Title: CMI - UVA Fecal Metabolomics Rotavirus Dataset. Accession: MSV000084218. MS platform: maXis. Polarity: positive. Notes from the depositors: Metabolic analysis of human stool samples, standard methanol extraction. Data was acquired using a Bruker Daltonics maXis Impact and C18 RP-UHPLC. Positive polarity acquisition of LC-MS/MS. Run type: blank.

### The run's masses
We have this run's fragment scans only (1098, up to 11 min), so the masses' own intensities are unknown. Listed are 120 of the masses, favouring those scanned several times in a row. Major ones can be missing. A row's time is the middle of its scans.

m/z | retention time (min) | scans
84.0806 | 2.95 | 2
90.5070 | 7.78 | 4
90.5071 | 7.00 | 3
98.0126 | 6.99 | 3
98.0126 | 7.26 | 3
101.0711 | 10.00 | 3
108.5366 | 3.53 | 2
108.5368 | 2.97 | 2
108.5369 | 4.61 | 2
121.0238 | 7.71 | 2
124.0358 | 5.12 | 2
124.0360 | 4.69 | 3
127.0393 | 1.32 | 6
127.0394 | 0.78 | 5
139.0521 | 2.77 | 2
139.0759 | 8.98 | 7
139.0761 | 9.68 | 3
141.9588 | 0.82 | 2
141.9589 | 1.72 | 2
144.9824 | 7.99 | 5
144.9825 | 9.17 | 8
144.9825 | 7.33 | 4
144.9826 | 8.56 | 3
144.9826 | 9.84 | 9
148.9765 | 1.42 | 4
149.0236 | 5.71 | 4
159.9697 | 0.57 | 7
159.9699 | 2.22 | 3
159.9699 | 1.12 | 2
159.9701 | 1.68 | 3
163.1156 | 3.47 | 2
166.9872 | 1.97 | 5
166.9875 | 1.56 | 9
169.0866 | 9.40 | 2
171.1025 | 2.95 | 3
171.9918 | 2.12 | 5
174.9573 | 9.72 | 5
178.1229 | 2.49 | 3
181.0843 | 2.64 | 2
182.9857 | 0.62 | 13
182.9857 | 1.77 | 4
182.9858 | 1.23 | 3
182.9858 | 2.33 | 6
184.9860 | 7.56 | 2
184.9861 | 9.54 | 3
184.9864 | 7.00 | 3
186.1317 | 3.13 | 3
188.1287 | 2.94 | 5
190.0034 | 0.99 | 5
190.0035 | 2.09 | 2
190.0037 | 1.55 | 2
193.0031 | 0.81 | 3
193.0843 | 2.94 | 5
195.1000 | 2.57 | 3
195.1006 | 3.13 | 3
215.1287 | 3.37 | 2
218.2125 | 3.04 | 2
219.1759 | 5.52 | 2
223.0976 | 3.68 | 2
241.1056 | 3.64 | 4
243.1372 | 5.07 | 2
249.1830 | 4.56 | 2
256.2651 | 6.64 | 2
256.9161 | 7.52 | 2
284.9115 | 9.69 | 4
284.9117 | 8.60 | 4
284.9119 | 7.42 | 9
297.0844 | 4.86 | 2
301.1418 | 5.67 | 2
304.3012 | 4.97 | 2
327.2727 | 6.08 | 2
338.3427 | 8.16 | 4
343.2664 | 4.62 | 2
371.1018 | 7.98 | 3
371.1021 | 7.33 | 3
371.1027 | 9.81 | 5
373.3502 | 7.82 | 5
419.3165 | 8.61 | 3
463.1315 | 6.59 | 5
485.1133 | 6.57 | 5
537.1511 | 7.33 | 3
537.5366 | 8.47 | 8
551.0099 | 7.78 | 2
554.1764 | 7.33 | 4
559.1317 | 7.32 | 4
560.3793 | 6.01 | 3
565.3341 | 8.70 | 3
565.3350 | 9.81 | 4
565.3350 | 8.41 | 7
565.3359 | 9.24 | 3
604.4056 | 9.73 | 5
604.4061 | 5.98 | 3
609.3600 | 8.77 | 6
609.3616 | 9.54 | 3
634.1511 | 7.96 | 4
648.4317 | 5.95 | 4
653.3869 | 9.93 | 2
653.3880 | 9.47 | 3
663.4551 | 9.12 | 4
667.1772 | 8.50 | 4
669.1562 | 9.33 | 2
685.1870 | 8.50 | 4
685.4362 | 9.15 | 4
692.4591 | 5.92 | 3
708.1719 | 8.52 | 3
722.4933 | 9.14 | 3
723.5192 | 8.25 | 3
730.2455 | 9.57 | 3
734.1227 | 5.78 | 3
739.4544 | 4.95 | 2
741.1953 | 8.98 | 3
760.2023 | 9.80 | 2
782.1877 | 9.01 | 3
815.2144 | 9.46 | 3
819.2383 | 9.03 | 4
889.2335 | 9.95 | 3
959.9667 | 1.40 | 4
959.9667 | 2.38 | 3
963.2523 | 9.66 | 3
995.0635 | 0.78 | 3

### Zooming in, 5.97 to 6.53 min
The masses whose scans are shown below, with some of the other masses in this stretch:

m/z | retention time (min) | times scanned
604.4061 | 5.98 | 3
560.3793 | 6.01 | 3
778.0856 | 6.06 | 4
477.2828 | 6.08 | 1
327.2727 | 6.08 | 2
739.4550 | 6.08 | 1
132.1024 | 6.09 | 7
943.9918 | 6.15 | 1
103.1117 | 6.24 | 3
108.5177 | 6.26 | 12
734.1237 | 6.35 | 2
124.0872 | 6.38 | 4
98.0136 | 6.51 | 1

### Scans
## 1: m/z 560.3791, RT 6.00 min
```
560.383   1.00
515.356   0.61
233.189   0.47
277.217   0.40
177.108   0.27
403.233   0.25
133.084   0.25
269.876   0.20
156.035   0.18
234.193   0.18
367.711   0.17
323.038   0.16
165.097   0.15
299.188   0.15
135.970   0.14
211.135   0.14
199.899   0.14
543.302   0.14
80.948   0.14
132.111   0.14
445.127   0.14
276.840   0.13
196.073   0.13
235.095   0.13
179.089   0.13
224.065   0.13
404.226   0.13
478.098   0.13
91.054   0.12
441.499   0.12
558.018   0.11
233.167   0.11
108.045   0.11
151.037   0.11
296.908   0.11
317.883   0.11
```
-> Precursor loses CH3NO to 515.356. By mass alone: 108.045 C6H6NO+, 91.054 C7H7+. Commonly read as 91.054 (benzyl or tropylium), though other structures fit. No formula scored well. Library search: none.

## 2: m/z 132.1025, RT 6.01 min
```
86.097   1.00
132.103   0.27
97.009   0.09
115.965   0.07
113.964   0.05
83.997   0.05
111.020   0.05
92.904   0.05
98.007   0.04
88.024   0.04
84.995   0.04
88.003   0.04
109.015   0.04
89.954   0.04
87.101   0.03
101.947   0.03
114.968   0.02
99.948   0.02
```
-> Precursor loses CH2O2 to 86.097. [M+H]+ of C6H13NO2; a weak lead is Leucine, CC(C)CC(N)C(=O)O or something close to it. Confidence 0.51. Likely class: Carboxylic acids and derivatives.

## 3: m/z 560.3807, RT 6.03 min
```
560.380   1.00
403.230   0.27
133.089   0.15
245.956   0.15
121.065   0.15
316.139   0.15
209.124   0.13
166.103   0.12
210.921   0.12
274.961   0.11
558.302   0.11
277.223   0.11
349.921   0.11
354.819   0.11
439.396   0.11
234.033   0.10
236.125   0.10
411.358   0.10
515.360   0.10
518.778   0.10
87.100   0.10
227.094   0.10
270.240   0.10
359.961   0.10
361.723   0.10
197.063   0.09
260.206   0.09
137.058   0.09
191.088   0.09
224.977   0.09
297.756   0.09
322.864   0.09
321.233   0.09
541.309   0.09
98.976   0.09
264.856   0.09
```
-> Precursor loses CH3NO to 515.360. Ion formula probably C29H54NO9+. This spectrum alone may not be enough to confirm it.

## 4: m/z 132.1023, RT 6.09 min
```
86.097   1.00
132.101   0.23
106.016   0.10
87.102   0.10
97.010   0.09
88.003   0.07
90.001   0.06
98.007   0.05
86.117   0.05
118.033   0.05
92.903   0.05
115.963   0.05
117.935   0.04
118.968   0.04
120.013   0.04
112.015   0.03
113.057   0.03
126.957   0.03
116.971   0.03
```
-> Precursor loses CH2O2 to 86.097. C6H14NO2+; most likely C6H13NO2 as [M+H]+. No structure assigned. A better scan would help confirm this. Confidence 0.93.
Structure candidates for C6H13NO2 [M+H]+, most likely first:
  Leucine, CC(C)CC(N)C(=O)O (0.12)
  Isoleucine, CCC(C)C(N)C(=O)O (0.06)
  Norleucine, CCCCC(N)C(=O)O (0.04)
  not listed (0.78)

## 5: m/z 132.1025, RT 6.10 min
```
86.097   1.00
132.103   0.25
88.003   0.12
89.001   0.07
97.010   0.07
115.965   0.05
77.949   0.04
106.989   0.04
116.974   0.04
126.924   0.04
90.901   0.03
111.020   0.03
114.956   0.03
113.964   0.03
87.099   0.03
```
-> C6H14NO2+; most likely C6H13NO2 as [M+H]+. No structure assigned. Confidence 0.97.
Structure candidates for C6H13NO2 [M+H]+, most likely first:
  Leucine, CC(C)CC(N)C(=O)O (0.13)
  Isoleucine, CCC(C)C(N)C(=O)O (0.06)
  Norleucine, CCCCC(N)C(=O)O (0.04)
  not listed (0.77)

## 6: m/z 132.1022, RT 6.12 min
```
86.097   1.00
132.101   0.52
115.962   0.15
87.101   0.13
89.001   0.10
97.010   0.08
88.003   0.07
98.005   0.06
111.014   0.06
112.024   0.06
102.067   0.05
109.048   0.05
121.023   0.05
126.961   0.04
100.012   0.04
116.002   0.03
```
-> Precursor loses CH2O2 to 86.097. [M+H]+ of C6H13NO2; a weak lead is Leucine, CC(C)CC(N)C(=O)O or something close to it. Confidence 0.51.

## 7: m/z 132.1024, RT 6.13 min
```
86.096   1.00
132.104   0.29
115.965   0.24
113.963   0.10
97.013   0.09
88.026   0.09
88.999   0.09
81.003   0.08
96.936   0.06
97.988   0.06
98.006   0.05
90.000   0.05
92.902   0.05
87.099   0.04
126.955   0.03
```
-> Precursor loses CH2O2 to 86.096. [M+H]+ of C6H13NO2; a weak lead is Leucine, CC(C)CC(N)C(=O)O or something close to it. Confidence 0.51.

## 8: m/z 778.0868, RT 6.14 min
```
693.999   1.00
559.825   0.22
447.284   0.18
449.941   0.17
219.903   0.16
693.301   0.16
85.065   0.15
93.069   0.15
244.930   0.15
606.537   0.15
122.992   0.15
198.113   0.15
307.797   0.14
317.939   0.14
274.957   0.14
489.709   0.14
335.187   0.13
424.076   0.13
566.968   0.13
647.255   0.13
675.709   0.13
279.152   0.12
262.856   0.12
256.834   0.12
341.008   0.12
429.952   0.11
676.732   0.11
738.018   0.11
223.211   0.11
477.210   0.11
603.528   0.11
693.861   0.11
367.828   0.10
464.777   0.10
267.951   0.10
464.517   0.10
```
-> By mass alone: 93.069 C7H9+, 85.065 C5H9O+. No formula scored well. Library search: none.

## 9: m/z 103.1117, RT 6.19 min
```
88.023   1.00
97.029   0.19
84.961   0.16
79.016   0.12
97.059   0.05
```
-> The ion is C6H15O+. A better scan would help confirm this. Much of the strong signal is not assigned to this ion.

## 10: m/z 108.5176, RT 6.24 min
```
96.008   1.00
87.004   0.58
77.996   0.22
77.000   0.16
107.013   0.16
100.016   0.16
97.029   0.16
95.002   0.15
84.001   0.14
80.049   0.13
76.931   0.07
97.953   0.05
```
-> No formula scored well. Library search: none.

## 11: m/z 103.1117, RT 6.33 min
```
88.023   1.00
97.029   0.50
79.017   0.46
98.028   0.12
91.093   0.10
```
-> C6H15O+; most likely C6H14O as [M+H]+. No structure assigned. Much of the strong signal is not assigned to this ion.

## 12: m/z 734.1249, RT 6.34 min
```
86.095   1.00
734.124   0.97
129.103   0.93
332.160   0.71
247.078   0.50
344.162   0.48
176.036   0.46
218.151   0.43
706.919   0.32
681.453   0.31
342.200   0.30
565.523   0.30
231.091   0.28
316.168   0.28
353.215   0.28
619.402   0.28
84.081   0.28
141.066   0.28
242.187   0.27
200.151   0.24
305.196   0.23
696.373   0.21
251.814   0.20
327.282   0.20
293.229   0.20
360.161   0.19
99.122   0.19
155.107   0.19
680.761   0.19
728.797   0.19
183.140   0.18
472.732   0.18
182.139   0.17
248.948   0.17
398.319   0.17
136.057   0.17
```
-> By mass alone: 141.066 C6H9N2O2+, 129.103 C6H13N2O+, 84.081 C5H10N+. Commonly read as 84.081 (lysine or pipecolate immonium), though other structures fit. No formula scored well. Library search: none.

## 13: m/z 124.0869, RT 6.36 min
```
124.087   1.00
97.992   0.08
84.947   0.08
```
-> Ion formula probably C6H10N3+. A better scan would help confirm this.

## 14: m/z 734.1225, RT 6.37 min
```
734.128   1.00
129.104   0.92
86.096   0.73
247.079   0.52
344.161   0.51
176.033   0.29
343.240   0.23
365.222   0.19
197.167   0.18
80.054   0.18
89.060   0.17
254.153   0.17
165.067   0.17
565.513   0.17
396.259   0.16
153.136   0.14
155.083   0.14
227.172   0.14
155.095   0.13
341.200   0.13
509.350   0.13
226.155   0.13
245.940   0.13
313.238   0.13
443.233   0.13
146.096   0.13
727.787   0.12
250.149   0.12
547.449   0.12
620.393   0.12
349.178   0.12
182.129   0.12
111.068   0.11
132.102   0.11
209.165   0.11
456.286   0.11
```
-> By mass alone: 146.096 C10H12N+, 89.060 C4H9O2+. Commonly read as 89.060 (polyethylene glycol unit), though other structures fit. No formula scored well. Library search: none.

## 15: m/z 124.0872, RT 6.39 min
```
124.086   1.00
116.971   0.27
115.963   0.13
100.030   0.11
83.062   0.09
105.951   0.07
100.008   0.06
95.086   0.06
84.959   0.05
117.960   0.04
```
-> Ion formula probably C6H10N3+. A better scan would help confirm this.

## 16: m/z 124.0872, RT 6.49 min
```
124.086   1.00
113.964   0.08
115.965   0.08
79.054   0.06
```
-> C6H10N3+; most likely C6H9N3 as [M+H]+. No structure assigned.

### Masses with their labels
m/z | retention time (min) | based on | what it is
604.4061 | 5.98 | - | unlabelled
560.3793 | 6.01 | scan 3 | tentatively C29H54NO9+
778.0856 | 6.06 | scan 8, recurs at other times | unlabelled (perhaps background, or a peak's tail)
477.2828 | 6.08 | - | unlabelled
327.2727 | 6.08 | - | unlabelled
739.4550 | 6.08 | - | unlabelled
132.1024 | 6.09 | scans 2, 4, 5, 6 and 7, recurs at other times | tentatively Leucine or an isomer, C6H13NO2 [M+H]+ (perhaps background, or a peak's tail)
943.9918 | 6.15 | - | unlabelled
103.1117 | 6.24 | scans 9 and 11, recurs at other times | probably C6H14O [M+H]+ (the spectrum may be mixed) (perhaps background, or a peak's tail)
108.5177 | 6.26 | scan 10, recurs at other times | unlabelled (perhaps background, or a peak's tail)
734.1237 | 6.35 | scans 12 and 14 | unlabelled
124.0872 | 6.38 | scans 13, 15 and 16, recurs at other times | probably C6H9N3 [M+H]+ (perhaps background, or a peak's tail)
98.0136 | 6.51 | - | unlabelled